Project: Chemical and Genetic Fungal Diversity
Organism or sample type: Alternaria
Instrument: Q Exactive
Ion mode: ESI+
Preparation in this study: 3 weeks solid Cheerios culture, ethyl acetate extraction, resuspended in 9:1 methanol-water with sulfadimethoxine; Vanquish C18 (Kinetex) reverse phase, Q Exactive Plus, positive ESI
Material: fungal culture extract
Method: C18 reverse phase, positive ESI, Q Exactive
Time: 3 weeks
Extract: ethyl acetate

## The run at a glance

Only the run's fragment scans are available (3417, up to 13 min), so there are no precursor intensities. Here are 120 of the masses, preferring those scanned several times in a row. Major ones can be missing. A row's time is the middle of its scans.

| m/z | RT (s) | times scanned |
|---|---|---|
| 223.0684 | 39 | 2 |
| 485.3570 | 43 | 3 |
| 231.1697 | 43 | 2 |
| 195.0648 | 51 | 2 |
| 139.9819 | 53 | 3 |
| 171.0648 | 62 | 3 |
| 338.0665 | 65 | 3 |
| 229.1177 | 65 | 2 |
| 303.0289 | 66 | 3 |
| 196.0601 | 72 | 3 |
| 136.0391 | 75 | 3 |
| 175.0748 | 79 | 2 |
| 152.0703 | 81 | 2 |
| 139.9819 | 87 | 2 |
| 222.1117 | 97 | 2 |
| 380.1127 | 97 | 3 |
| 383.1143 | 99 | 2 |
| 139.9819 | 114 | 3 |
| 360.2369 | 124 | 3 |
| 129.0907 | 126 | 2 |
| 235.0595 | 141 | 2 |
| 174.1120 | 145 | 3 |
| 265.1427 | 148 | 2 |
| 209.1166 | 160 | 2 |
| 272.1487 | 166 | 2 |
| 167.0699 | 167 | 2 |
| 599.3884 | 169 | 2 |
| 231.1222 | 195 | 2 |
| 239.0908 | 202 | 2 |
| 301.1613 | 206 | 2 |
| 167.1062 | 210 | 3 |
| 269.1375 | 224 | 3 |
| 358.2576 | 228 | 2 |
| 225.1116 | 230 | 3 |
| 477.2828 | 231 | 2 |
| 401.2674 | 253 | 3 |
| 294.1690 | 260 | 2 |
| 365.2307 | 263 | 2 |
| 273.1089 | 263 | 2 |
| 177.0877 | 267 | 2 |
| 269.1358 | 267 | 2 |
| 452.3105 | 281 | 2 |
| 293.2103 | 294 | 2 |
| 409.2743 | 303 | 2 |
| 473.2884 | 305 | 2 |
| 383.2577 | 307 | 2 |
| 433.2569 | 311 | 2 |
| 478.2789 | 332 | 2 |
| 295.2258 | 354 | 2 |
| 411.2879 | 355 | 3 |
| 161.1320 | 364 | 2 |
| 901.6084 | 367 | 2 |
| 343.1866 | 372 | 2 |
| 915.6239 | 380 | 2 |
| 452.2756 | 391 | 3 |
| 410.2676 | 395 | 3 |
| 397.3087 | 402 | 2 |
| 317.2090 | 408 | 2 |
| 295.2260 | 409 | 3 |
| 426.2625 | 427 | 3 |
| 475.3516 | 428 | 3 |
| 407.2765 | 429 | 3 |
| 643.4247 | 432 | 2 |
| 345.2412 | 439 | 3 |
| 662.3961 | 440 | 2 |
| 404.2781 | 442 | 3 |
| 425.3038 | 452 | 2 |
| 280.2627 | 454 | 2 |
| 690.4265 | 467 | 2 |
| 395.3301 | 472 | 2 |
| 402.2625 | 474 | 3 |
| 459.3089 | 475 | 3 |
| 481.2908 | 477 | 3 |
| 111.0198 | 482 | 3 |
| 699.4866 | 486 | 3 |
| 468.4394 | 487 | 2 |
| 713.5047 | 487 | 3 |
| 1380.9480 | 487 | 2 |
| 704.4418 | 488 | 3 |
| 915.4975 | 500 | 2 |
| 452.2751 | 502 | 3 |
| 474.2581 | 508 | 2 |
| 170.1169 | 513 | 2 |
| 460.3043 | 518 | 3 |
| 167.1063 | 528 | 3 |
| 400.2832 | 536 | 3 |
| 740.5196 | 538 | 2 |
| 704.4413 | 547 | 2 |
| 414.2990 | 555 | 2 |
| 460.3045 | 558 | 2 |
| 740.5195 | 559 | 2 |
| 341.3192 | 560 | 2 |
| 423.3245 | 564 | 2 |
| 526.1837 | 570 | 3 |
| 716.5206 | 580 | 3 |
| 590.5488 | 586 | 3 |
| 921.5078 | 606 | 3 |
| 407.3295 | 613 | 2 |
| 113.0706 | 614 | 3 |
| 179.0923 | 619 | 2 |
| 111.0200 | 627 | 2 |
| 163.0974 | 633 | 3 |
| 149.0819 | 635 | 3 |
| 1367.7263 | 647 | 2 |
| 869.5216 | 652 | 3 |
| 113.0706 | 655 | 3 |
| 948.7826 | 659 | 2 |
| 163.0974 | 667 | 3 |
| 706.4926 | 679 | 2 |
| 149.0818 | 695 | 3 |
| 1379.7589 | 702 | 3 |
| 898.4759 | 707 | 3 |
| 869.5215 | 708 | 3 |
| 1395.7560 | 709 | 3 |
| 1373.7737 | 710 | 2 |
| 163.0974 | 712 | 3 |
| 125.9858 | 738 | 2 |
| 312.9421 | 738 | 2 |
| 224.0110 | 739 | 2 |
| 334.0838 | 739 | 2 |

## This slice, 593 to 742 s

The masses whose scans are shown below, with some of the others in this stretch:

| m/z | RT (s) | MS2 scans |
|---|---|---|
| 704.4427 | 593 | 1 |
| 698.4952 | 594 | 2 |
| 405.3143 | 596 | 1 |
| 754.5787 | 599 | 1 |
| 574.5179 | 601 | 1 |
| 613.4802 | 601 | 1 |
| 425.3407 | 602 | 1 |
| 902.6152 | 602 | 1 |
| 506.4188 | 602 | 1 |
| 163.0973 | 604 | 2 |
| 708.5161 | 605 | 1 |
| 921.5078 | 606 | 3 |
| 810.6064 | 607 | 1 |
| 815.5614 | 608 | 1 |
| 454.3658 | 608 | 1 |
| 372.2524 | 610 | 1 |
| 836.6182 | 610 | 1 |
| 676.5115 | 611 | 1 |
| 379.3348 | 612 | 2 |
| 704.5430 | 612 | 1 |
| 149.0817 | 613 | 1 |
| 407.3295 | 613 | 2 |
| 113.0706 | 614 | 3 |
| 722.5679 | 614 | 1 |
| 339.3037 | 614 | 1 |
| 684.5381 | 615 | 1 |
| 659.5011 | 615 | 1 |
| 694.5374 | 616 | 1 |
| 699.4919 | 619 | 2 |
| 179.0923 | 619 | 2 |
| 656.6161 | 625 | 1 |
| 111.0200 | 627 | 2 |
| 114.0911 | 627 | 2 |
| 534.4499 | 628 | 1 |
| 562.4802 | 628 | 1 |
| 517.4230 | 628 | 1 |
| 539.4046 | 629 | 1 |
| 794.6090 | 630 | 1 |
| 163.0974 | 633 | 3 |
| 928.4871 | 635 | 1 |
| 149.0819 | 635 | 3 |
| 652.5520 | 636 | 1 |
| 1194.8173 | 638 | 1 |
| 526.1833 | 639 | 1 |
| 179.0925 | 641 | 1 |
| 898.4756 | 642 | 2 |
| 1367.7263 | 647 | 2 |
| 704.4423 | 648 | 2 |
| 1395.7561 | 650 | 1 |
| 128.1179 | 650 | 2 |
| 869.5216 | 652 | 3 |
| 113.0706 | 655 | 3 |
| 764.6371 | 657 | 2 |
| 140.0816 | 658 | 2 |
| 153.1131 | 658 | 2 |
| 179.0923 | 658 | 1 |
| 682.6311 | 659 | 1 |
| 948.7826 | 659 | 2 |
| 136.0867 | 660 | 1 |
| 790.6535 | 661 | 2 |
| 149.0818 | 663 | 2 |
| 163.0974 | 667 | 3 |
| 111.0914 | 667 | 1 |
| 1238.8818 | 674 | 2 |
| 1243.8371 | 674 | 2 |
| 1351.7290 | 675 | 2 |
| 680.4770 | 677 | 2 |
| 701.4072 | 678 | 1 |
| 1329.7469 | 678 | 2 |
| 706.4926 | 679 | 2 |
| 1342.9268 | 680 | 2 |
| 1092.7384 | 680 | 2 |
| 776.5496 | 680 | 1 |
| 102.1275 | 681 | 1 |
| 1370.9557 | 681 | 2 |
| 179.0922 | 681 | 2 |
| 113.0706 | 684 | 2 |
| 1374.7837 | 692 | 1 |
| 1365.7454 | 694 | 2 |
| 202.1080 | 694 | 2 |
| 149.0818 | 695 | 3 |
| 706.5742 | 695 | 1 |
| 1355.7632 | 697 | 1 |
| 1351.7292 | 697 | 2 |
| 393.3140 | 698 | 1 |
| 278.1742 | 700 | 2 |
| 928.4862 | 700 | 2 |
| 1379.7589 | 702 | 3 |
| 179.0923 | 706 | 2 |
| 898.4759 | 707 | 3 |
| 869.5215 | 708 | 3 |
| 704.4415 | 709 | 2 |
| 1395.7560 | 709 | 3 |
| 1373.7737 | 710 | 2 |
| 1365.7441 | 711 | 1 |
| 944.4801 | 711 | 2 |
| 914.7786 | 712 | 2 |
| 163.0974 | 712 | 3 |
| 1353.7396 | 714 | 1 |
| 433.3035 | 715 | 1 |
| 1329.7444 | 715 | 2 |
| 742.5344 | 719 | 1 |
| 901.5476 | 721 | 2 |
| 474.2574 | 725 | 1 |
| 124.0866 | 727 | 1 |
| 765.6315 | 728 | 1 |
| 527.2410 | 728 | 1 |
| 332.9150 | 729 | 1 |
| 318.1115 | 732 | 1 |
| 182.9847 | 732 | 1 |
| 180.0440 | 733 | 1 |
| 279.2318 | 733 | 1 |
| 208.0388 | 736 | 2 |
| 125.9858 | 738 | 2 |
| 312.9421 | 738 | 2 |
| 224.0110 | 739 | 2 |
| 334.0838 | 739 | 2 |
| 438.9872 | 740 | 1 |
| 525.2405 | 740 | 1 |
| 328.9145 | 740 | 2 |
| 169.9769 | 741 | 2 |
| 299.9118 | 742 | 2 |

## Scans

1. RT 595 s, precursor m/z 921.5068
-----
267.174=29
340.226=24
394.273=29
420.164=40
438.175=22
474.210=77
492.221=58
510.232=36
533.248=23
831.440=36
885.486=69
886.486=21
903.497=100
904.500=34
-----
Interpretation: Losses from the precursor: H2O to 903.497, 2 H2O to 885.486.

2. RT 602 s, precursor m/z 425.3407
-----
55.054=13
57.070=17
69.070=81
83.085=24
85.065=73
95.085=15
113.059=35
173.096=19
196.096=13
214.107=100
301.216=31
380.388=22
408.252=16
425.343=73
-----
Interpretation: C29H45O2+; most likely C29H44O2 as [M+H]+. No structure assigned. Class: Steroids and steroid derivatives.
Fragment ions:
- 425.343 C29H45O2+ (precursor)
- 301.216 C20H29O2+ (loss of C9H16)
- 173.096 C12H13O+
- 113.059 C6H9O2+
- 95.085 C7H11+
- 85.065 C5H9O+
- 83.085 C6H11+
- 69.070 C5H9+
- 57.070 C4H9+
- 55.054 C4H7+

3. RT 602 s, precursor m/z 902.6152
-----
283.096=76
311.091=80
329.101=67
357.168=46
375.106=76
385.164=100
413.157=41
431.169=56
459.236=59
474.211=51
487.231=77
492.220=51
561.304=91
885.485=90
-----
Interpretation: Unassigned.

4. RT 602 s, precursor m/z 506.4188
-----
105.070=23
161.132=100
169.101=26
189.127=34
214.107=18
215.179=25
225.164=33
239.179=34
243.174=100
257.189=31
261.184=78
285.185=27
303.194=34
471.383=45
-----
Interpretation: Best ion formula, uncertain: C31H56NO4+.
Fragment ions:
- 471.383 C31H51O3+ (loss of H2O + NH3)
- 261.184 C17H25O2+
- 257.189 C18H25O+
- 243.174 C17H23O+
- 239.179 C18H23+
- 225.164 C17H21+
- 215.179 C16H23+
- 214.107 C10H16NO4+
- 189.127 C13H17O+
- 169.101 C13H13+
- 161.132 C12H17+
- 105.070 C8H9+

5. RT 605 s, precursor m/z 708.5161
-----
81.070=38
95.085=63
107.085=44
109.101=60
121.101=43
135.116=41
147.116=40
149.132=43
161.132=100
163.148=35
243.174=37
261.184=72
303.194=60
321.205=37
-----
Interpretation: Ranked ion formulas (unconfirmed): C37H75NO9P+, score 0.62. Assuming C37H75NO9P+: peaks explained: 321.205 C19H29O4+, 303.194 C19H27O3+, 261.184 C17H25O2+, 243.174 C17H23O+, 163.148 C12H19+, 161.132 C12H17+, 149.132 C11H17+, 147.116 C11H15+, 135.116 C10H15+, 109.101 C8H13+, 107.085 C8H11+, 95.085 C7H11+, 81.070 C6H9+.

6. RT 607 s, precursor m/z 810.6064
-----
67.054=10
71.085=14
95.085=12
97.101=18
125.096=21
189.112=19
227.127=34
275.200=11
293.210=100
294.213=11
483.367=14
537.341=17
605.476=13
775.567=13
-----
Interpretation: Best ion formula, uncertain: C46H84NO10+.
Fragment ions:
- 775.567 C46H79O9+ (loss of H2O + NH3)
- 605.476 C37H65O6+
- 537.341 C30H49O8+
- 483.367 C28H51O6+
- 293.210 C18H29O3+
- 275.200 C18H27O2+
- 227.127 C12H19O4+
- 189.112 C9H17O4+
- 125.096 C8H13O+
- 97.101 C7H13+
- 95.085 C7H11+
- 71.085 C5H11+
- 67.054 C5H7+

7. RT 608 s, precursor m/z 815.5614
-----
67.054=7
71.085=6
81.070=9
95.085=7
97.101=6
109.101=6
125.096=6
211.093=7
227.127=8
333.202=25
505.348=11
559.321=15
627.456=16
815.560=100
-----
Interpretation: Best ion formula, uncertain: C46H80NaO10+.
Fragment ions:
- 815.560 C46H80NaO10+ (precursor)
- 627.456 C37H64NaO6+ (loss of C9H16O4)
- 559.321 C30H48NaO8+
- 505.348 C28H50NaO6+
- 333.202 C18H30NaO4+
- 227.127 C12H19O4+
- 211.093 C9H16NaO4+
- 125.096 C8H13O+
- 109.101 C8H13+
- 97.101 C7H13+
- 95.085 C7H11+
- 81.070 C6H9+
- 71.085 C5H11+
- 67.054 C5H7+

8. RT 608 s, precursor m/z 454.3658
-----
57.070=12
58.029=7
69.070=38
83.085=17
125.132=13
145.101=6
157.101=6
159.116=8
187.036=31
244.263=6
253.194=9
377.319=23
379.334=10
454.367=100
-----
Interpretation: Best ion formula, uncertain: C30H48NO2+.
Possible structures for C30H47NO2 [M+H]+ (probability):
- 0.38 CC(C)C(C)C=CC(C)C1CCC2C3=CC=C4CC(OC(=O)CN)CCC4(C)C3CCC21C
- 0.62 none of these
Fragment ions:
- 454.367 C30H48NO2+ (precursor)
- 379.334 C28H43+ (loss of C2H5NO2)
- 377.319 C28H41+ (loss of C2H7NO2)
- 253.194 C19H25+
- 244.263 C15H34NO+
- 159.116 C12H15+
- 157.101 C12H13+
- 145.101 C11H13+
- 125.132 C9H17+
- 83.085 C6H11+
- 69.070 C5H9+
- 58.029 C2H4NO+
- 57.070 C4H9+

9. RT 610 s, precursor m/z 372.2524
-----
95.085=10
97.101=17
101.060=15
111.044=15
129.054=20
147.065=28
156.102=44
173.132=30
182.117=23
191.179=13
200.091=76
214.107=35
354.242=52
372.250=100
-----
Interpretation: Losses from the precursor: H2O to 354.242. Low-mass fragments fit 173.132 C13H17+, 156.102 C8H14NO2+, 147.065 C6H11O4+, 129.054 C6H9O3+, 111.044 C6H7O2+, 101.060 C5H9O2+, 97.101 C7H13+, 95.085 C7H11+.

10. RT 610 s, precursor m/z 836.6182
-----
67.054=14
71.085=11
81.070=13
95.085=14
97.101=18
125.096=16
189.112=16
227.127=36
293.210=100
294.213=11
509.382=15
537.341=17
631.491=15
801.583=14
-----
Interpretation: Losses from the precursor: H2O + NH3 to 801.583. Low-mass fragments fit 125.096 C8H13O+, 97.101 C7H13+, 95.085 C7H11+, 81.070 C6H9+, 71.085 C5H11+, 67.054 C5H7+.

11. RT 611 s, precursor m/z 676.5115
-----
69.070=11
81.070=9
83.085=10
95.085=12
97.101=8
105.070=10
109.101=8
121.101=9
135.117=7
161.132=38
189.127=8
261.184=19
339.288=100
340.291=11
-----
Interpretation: Ranked ion formulas (unconfirmed): C40H70NO7+, score 0.59. Top candidate: [M+H]+ of C40H69NO7. Assuming C40H70NO7+: fragment formulas: 339.288 C21H39O3+, 261.184 C17H25O2+, 189.127 C13H17O+, 161.132 C12H17+, 135.117 C10H15+, 109.101 C8H13+, 105.070 C8H9+, 97.101 C7H13+, 95.085 C7H11+, 83.085 C6H11+, 81.070 C6H9+, 69.070 C5H9+.

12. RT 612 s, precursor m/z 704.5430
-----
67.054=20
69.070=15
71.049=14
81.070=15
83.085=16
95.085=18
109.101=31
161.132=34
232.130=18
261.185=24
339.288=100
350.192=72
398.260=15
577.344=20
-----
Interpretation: Low-mass fragments fit 161.132 C12H17+, 109.101 C8H13+, 95.085 C7H11+, 83.085 C6H11+, 81.070 C6H9+, 71.049 C4H7O+, 69.070 C5H9+, 67.054 C5H7+.

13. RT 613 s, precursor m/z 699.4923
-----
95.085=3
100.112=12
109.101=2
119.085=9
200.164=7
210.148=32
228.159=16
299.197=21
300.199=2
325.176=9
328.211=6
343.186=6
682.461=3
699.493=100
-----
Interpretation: Low-mass fragments fit 119.085 C9H11+, 109.101 C8H13+, 100.112 C6H14N+, 95.085 C7H11+.

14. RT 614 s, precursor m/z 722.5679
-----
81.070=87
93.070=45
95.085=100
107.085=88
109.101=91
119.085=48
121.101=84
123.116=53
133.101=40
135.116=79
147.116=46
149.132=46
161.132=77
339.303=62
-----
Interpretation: Ranked ion formulas (unconfirmed): C39H81NO8P+, score 0.84. Top candidate: [M+H]+ of C39H80NO8P. Assuming C39H81NO8P+: fragments: 339.303 C25H39+, 161.132 C12H17+, 149.132 C11H17+, 147.116 C11H15+, 135.116 C10H15+, 133.101 C10H13+, 123.116 C9H15+, 119.085 C9H11+, 109.101 C8H13+, 107.085 C8H11+, 95.085 C7H11+, 93.070 C7H9+, 81.070 C6H9+.

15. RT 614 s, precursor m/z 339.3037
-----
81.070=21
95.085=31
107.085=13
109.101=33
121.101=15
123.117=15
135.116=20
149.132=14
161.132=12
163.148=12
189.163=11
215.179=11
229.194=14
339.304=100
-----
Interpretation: Best ion formula, uncertain: C25H39+.
Possible structures for C25H42O2 [M+H-2H2O]+ (probability):
- 0.11 CC(=CCCC(C)C1CCC2(C)CC3(O)C(C)CCC3C(C)=CCC12)CO
- 0.04 CC(=CCCC(C)C1(O)CCC(C)=CCC=C(C)CCC=C(C)CC1)CO
- 0.85 none of these
Fragment ions:
- 339.304 C25H39+ (precursor)
- 229.194 C17H25+ (loss of C8H14)
- 215.179 C16H23+ (loss of C9H16)
- 189.163 C14H21+ (loss of C11H18)
- 163.148 C12H19+ (loss of C13H20)
- 161.132 C12H17+ (loss of C13H22)
- 149.132 C11H17+ (loss of C14H22)
- 135.116 C10H15+
- 123.117 C9H15+
- 109.101 C8H13+
- 107.085 C8H11+
- 95.085 C7H11+
- 81.070 C6H9+

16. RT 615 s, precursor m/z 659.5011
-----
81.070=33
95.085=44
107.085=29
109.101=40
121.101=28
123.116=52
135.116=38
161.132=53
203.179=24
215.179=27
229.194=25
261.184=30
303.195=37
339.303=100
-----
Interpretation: Ranked ion formulas (unconfirmed): C44H67O4+, score 0.69. Top candidate: [M+H]+ of C44H66O4. Assuming C44H67O4+: assigned ions: 339.303 C25H39+, 303.195 C19H27O3+, 261.184 C17H25O2+, 229.194 C17H25+, 215.179 C16H23+, 203.179 C15H23+, 161.132 C12H17+, 135.116 C10H15+, 123.116 C9H15+, 109.101 C8H13+, 107.085 C8H11+, 95.085 C7H11+, 81.070 C6H9+.

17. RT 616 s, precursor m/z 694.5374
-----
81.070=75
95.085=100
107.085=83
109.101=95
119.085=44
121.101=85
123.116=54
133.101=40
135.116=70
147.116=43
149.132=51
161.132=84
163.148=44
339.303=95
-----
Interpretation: Ranked ion formulas (unconfirmed): C44H72NO5+, score 0.60; C37H77NO8P+, score 0.30. Assuming C44H72NO5+: assigned product ions: 339.303 C25H39+, 163.148 C12H19+, 161.132 C12H17+, 149.132 C11H17+, 147.116 C11H15+, 135.116 C10H15+, 133.101 C10H13+, 123.116 C9H15+, 119.085 C9H11+, 109.101 C8H13+, 107.085 C8H11+, 95.085 C7H11+, 81.070 C6H9+.

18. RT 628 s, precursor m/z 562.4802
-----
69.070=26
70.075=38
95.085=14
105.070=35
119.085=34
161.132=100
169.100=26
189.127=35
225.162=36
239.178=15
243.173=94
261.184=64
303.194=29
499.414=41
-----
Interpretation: Ranked ion formulas (unconfirmed): C35H64NO4+, score 0.53. Assuming C35H64NO4+: assigned product ions: 499.414 C33H55O3+, 303.194 C19H27O3+, 261.184 C17H25O2+, 243.173 C17H23O+, 239.178 C18H23+, 225.162 C17H21+, 189.127 C13H17O+, 169.100 C13H13+, 161.132 C12H17+, 119.085 C9H11+, 105.070 C8H9+, 95.085 C7H11+, 69.070 C5H9+.

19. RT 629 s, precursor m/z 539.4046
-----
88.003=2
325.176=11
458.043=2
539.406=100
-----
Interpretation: Best ion formula, uncertain: C33H56NaO4+. This ion alone may not settle the call.
Fragment ions:
- 539.406 C33H56NaO4+ (precursor)
- 325.176 C19H26NaO3+

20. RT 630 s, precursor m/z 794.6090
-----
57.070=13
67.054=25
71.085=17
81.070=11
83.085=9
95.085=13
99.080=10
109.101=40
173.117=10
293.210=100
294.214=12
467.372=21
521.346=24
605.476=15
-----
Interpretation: Low-mass fragments fit 173.117 C9H17O3+, 109.101 C8H13+, 99.080 C6H11O+, 95.085 C7H11+, 83.085 C6H11+, 81.070 C6H9+, 71.085 C5H11+, 67.054 C5H7+, 57.070 C4H9+.

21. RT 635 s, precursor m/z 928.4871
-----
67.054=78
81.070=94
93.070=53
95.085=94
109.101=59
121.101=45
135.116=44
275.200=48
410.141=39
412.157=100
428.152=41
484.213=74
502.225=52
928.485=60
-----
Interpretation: Low-mass fragments fit 135.116 C10H15+, 109.101 C8H13+, 95.085 C7H11+, 93.070 C7H9+, 81.070 C6H9+, 67.054 C5H7+.

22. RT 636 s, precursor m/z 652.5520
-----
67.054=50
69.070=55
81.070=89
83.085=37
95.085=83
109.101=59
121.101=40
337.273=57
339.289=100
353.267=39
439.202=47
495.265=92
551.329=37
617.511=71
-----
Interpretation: Best ion formula, uncertain: C39H74NO6+.
Fragment ions:
- 617.511 C39H69O5+ (loss of H2O + NH3)
- 353.267 C21H37O4+
- 339.289 C21H39O3+
- 337.273 C21H37O3+
- 109.101 C8H13+
- 95.085 C7H11+
- 83.085 C6H11+
- 81.070 C6H9+
- 69.070 C5H9+
- 67.054 C5H7+

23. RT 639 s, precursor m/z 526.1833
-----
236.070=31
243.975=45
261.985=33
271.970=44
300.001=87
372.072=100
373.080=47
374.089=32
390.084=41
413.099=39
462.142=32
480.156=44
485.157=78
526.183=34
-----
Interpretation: No annotation.

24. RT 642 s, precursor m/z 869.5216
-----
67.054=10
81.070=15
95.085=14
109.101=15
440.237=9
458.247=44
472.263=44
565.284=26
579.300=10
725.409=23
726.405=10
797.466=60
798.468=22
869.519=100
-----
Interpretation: Low-mass fragments fit 109.101 C8H13+, 95.085 C7H11+, 81.070 C6H9+, 67.054 C5H7+.

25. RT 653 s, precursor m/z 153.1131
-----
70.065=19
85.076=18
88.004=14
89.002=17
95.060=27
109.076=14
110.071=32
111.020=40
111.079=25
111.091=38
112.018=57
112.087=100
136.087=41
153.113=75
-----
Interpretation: Composition C7H13N4+; not identified further.
Fragment ions:
- 153.113 C7H13N4+ (precursor)
- 136.087 C7H10N3+ (loss of NH3)
- 112.087 C5H10N3+ (loss of C2H3N)
- 111.091 C6H11N2+ (loss of CH2N2)
- 110.071 C5H8N3+ (loss of C2H5N)
- 109.076 C6H9N2+ (loss of CH4N2)
- 95.060 C5H7N2+ (loss of C2H6N2)
- 85.076 C4H9N2+ (loss of C3H4N2)
- 70.065 C4H8N+ (loss of C3H5N3)

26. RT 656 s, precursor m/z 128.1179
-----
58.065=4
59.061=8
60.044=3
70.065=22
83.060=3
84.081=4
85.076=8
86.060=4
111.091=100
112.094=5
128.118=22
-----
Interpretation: Composition C6H14N3+; not identified further.
Possible structures for C6H13N3 [M+H]+ (probability):
- 0.10 2-(2-methyl-4,5-dihydroimidazol-1-yl)ethanamine, CC1=NCCN1CCN
- 0.90 none of these
Fragment ions:
- 128.118 C6H14N3+ (precursor)
- 111.091 C6H11N2+ (loss of NH3)
- 85.076 C4H9N2+ (loss of C2H5N)
- 84.081 C5H10N+ (loss of CH4N2)
- 70.065 C4H8N+ (loss of C2H6N2)
- 59.061 C2H7N2+ (loss of C4H7N)
- 58.065 C3H8N+ (loss of C3H6N2)

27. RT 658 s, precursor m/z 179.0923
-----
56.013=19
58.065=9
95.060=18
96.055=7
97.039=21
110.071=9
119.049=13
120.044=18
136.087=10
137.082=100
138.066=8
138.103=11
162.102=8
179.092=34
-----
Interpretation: Best ion formula, uncertain: C8H11N4O+.
Fragment ions:
- 179.092 C8H11N4O+ (precursor)
- 138.066 C6H8N3O+ (loss of C2H3N)
- 137.082 C6H9N4+ (loss of C2H2O)
- 136.087 C7H10N3+ (loss of HNCO)
- 120.044 C7H6NO+ (loss of CH5N3)
- 110.071 C5H8N3+ (loss of C3H3NO)
- 97.039 C4H5N2O+ (loss of C4H6N2)
- 96.055 C4H6N3+ (loss of C4H5NO)
- 95.060 C5H7N2+ (loss of C3H4N2O)
- 58.065 C3H8N+ (loss of C5H3N3O)
- 56.013 C2H2NO+ (loss of C6H9N3)

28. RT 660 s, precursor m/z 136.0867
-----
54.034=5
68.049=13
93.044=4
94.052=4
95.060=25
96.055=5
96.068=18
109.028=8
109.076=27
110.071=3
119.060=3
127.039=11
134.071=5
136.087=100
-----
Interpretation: Composition C7H10N3+; not identified further.
Fragment ions:
- 136.087 C7H10N3+ (precursor)
- 119.060 C7H7N2+ (loss of NH3)
- 110.071 C5H8N3+ (loss of C2H2)
- 109.076 C6H9N2+ (loss of HCN)
- 96.055 C4H6N3+ (loss of C3H4)
- 95.060 C5H7N2+ (loss of C2H3N)
- 94.052 C5H6N2+•
- 93.044 C5H5N2+ (loss of C2H5N)
- 68.049 C4H6N+ (loss of C3H4N2)
- 54.034 C3H4N+ (loss of C4H6N2)

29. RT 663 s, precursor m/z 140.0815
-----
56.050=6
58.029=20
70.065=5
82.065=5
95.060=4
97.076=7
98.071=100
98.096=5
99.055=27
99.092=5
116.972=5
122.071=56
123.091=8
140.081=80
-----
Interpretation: C6H10N3O+; most likely C6H9N3O as [M+H]+. No structure assigned.
Fragment ions:
- 140.081 C6H10N3O+ (precursor)
- 122.071 C6H8N3+ (loss of H2O)
- 99.055 C4H7N2O+ (loss of C2H3N)
- 98.071 C4H8N3+ (loss of C2H2O)
- 97.076 C5H9N2+ (loss of HNCO)
- 95.060 C5H7N2+ (loss of CH3NO)
- 82.065 C5H8N+ (loss of CH2N2O)
- 70.065 C4H8N+ (loss of C2H2N2O)
- 58.029 C2H4NO+ (loss of C4H6N2)
- 56.050 C3H6N+ (loss of C3H4N2O)

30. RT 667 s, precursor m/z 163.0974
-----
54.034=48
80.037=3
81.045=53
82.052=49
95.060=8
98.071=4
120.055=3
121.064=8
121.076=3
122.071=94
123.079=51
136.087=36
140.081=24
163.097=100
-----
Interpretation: Composition C8H11N4+; not identified further.
Fragment ions:
- 163.097 C8H11N4+ (precursor)
- 136.087 C7H10N3+ (loss of HCN)
- 123.079 C6H9N3+•
- 122.071 C6H8N3+ (loss of C2H3N)
- 98.071 C4H8N3+ (loss of C4H3N)
- 95.060 C5H7N2+ (loss of C3H4N2)
- 81.045 C4H5N2+ (loss of C4H6N2)
- 54.034 C3H4N+ (loss of C5H7N3)

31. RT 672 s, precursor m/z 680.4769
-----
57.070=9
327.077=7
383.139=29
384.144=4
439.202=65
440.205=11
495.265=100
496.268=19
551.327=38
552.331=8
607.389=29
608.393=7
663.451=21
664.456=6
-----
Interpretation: Likely Tris(2,4-di-tert-butylphenyl)phosphate, CC(C)(C)c1ccc(OP(=O)(Oc2ccc(C(C)(C)C)cc2C(C)(C)C)Oc2ccc(C(C)(C)C)cc2C(C)(C)C)c(C(C)(C)C)c1 (C42H63O4P, [M+NH4]+). Class: Organic phosphoric acids and derivatives.
Possible structures for C42H63O4P [M+NH4]+ (probability):
- 0.86 Tris(2,4-di-tert-butylphenyl)phosphate, CC(C)(C)c1ccc(OP(=O)(Oc2ccc(C(C)(C)C)cc2C(C)(C)C)Oc2ccc(C(C)(C)C)cc2C(C)(C)C)c(C(C)(C)C)c1
- 0.14 none of these
Fragment ions:
- 663.451 C42H64O4P+ (loss of NH3)
- 607.389 C38H56O4P+ (loss of C4H11N)
- 551.327 C34H48O4P+ (loss of C8H19N)
- 495.265 C30H40O4P+ (loss of C12H27N)
- 439.202 C26H32O4P+
- 383.139 C22H24O4P+
- 327.077 C18H16O4P+
- 57.070 C4H9+ (piece *C(C)(C)C)

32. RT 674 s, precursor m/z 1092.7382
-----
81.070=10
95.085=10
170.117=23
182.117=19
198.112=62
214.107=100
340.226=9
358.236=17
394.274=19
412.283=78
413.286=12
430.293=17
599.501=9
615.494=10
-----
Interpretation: Low-mass fragments fit 170.117 C9H16NO2+, 95.085 C7H11+, 81.070 C6H9+.

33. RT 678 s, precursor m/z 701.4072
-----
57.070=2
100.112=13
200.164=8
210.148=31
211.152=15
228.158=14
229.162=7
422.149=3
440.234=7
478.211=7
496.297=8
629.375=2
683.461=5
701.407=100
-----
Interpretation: Elutes with scan 31, and together they fit one molecule, C42H63O4P, as [M+NH4]+ there and [M+K]+ here. The ion is then C42H63KO4P+.

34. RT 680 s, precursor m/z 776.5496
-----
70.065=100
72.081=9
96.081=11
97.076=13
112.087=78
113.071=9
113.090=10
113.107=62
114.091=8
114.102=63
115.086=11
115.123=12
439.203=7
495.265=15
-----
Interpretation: Low-mass fragments fit 115.123 C6H15N2+, 115.086 C5H11N2O+, 114.102 C5H12N3+, 114.091 C6H12NO+, 113.107 C6H13N2+, 113.071 C5H9N2O+, 112.087 C5H10N3+, 97.076 C5H9N2+, 96.081 C6H10N+, 72.081 C4H10N+, 70.065 C4H8N+.

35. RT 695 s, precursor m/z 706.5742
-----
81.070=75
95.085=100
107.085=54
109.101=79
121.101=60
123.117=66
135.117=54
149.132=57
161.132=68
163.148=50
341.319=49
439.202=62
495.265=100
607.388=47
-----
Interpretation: Low-mass fragments fit 163.148 C12H19+, 161.132 C12H17+, 149.132 C11H17+, 135.117 C10H15+, 123.117 C9H15+, 109.101 C8H13+, 107.085 C8H11+, 95.085 C7H11+, 81.070 C6H9+.

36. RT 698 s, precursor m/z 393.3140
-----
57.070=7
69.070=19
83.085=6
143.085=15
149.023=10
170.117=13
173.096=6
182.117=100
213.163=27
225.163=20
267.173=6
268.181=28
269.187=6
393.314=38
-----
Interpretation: Low-mass fragments fit 170.117 C9H16NO2+, 143.085 C11H11+, 83.085 C6H11+, 69.070 C5H9+, 57.070 C4H9+.

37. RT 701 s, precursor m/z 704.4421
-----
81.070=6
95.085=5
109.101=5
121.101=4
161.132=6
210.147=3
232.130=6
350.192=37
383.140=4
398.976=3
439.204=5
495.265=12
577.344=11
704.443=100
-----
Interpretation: C36H63N3NaO9+; most likely C36H63N3O9 as [M+Na]+. No structure assigned. Class: Peptidomimetics.
Fragment ions:
- 704.443 C36H63N3NaO9+ (precursor)
- 577.344 C29H50N2NaO8+ (loss of C7H13NO)
- 495.265 C23H40N2NaO8+
- 439.204 C19H32N2NaO8+
- 232.130 C12H19NNaO2+
- 210.147 C12H20NO2+
- 161.132 C12H17+
- 109.101 C8H13+
- 95.085 C7H11+
- 81.070 C6H9+

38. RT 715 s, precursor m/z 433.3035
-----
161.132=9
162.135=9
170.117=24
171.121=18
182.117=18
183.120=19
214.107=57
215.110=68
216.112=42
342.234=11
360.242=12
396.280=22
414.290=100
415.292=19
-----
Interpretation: Low-mass fragments fit 170.117 C9H16NO2+, 161.132 C12H17+.

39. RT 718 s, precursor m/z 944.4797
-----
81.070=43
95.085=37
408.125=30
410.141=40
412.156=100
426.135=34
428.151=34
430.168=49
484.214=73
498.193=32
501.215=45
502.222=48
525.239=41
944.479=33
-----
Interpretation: Low-mass fragments fit 95.085 C7H11+, 81.070 C6H9+.

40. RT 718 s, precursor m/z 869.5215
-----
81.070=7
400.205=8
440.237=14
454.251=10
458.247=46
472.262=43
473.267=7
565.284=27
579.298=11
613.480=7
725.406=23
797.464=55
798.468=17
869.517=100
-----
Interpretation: Low-mass fragments fit 81.070 C6H9+.

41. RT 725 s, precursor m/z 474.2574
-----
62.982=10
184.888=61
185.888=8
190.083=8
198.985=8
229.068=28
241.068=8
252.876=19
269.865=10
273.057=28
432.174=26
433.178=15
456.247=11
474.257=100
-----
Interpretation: Losses from the precursor: H2O to 456.247.

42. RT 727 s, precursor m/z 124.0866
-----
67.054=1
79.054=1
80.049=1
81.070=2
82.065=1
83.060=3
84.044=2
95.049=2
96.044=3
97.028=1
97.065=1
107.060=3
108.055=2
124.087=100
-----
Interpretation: Composition C6H10N3+; not identified further.

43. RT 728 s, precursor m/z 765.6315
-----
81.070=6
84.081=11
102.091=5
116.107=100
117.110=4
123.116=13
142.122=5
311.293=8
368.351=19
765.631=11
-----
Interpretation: Low-mass fragments fit 142.122 C8H16NO+, 123.116 C9H15+, 116.107 C6H14NO+, 102.091 C5H12NO+, 84.081 C5H10N+, 81.070 C6H9+.

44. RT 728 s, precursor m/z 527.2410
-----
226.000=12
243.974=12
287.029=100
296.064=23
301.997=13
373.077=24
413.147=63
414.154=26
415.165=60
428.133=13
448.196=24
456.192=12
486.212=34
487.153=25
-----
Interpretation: Unknown.

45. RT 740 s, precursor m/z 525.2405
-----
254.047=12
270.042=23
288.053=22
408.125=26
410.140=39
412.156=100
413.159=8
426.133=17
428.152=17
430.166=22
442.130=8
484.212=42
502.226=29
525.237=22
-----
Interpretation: Ranked ion formulas (unconfirmed): C29H37N2O5S+, score 0.14.

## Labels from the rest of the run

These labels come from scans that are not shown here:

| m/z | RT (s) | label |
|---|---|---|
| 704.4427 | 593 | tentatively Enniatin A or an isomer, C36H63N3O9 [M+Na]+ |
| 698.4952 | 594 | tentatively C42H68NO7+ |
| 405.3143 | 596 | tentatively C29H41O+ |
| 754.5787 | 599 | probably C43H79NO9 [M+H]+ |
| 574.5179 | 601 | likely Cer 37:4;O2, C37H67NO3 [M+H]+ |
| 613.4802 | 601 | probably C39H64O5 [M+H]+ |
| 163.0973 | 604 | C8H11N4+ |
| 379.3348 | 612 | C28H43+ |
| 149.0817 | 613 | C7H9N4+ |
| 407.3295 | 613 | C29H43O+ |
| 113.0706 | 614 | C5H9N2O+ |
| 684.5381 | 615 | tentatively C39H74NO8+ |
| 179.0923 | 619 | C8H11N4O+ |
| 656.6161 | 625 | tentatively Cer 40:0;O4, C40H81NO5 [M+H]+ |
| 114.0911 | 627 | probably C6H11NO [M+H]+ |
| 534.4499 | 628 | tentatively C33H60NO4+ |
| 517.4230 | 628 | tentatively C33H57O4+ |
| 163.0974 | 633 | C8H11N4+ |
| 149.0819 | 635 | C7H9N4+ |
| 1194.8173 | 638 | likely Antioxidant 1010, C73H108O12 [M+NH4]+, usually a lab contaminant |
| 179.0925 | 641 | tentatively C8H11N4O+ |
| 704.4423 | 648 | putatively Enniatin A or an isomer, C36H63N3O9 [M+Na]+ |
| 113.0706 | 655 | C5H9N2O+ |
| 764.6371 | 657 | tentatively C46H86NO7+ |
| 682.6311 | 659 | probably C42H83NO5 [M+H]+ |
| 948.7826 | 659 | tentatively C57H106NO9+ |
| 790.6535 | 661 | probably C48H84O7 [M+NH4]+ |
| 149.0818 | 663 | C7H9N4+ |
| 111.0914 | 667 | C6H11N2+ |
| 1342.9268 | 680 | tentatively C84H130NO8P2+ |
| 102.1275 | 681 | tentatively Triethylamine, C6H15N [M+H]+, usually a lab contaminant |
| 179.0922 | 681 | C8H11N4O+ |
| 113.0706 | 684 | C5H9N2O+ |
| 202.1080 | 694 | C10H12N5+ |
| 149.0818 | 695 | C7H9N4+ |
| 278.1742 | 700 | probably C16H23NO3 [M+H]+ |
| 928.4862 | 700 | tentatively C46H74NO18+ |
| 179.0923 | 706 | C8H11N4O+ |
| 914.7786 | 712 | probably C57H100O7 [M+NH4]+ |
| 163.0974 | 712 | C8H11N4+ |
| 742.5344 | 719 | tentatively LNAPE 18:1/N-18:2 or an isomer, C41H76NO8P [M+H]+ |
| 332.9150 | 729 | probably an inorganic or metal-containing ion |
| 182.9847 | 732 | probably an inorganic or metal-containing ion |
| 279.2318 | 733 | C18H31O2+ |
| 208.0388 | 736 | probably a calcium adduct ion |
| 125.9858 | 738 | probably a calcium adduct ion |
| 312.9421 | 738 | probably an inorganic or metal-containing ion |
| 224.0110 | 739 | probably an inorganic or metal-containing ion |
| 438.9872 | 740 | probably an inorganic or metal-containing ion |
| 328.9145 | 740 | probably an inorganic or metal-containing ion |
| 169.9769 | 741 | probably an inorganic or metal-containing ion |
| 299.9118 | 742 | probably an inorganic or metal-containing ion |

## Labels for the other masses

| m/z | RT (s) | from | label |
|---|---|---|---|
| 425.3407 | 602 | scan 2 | probably C29H44O2 [M+H]+ |
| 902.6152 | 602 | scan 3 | unknown |
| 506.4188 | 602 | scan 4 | tentatively C31H56NO4+ |
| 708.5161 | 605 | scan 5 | unknown |
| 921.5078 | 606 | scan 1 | unknown |
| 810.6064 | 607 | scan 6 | tentatively C46H84NO10+ |
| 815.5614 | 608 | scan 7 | tentatively C46H80NaO10+ |
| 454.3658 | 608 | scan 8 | tentatively C30H48NO2+ |
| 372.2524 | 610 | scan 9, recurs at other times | unknown (perhaps background, or a peak's tail) |
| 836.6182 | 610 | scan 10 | unknown |
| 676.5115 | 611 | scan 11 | unknown |
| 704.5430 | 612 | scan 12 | unknown |
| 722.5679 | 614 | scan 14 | unknown |
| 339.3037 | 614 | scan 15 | tentatively C25H39+ |
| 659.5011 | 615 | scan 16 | unknown |
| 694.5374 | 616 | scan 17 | unknown |
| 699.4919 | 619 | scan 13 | unknown |
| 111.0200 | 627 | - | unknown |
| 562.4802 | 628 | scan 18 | unknown |
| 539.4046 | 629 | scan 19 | tentatively C33H56NaO4+ |
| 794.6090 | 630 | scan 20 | unknown |
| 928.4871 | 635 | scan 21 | unknown |
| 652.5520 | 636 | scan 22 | tentatively C39H74NO6+ |
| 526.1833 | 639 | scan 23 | unknown |
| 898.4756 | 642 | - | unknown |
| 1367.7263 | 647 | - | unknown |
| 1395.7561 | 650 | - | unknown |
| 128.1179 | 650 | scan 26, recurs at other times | C6H14N3+ (perhaps background, or a peak's tail) |
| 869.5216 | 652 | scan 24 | unknown |
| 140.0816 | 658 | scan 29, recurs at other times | probably C6H9N3O [M+H]+ (perhaps background, or a peak's tail) |
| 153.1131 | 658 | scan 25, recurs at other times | C7H13N4+ (perhaps background, or a peak's tail) |
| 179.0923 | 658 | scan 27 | tentatively C8H11N4O+ |
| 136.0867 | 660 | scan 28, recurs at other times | C7H10N3+ (perhaps background, or a peak's tail) |
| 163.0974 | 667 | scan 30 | C8H11N4+ |
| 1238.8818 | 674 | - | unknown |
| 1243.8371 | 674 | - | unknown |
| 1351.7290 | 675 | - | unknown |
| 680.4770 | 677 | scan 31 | likely Tris(2,4-di-tert-butylphenyl)phosphate, C42H63O4P [M+NH4]+, usually a lab contaminant |
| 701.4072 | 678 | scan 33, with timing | probably [M+K]+ of the molecule that gives 680.4770 (likely Tris(2,4-di-tert-butylphenyl)phosphate), usually a lab contaminant |
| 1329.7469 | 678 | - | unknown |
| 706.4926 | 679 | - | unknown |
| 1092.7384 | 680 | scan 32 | unknown |
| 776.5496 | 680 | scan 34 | unknown |
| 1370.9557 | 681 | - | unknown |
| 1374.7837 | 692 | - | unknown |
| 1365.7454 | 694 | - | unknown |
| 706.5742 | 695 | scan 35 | unknown |
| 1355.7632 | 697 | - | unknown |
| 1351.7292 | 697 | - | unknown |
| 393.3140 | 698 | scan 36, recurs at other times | unknown (perhaps background, or a peak's tail) |
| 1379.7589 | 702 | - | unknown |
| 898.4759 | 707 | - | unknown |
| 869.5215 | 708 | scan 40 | unknown |
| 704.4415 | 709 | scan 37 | probably C36H63N3O9 [M+Na]+ |
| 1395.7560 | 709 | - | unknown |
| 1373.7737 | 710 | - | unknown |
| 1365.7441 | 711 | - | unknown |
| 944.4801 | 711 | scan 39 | unknown |
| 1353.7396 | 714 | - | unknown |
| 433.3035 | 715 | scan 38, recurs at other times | unknown (perhaps background, or a peak's tail) |
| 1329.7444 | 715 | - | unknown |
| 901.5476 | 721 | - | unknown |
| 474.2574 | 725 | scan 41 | unknown |
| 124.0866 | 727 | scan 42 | probably C6H10N3+ |
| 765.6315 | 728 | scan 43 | unknown |
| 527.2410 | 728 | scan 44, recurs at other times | unknown (perhaps background, or a peak's tail) |
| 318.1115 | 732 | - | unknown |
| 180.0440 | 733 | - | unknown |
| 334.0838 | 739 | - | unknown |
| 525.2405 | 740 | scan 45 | unknown |

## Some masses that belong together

- At 677 s, 2 masses probably come from one molecule, likely Tris(2,4-di-tert-butylphenyl)phosphate (C42H63O4P), usually a lab contaminant: 680.4770 [M+NH4]+ and 701.4072 [M+K]+.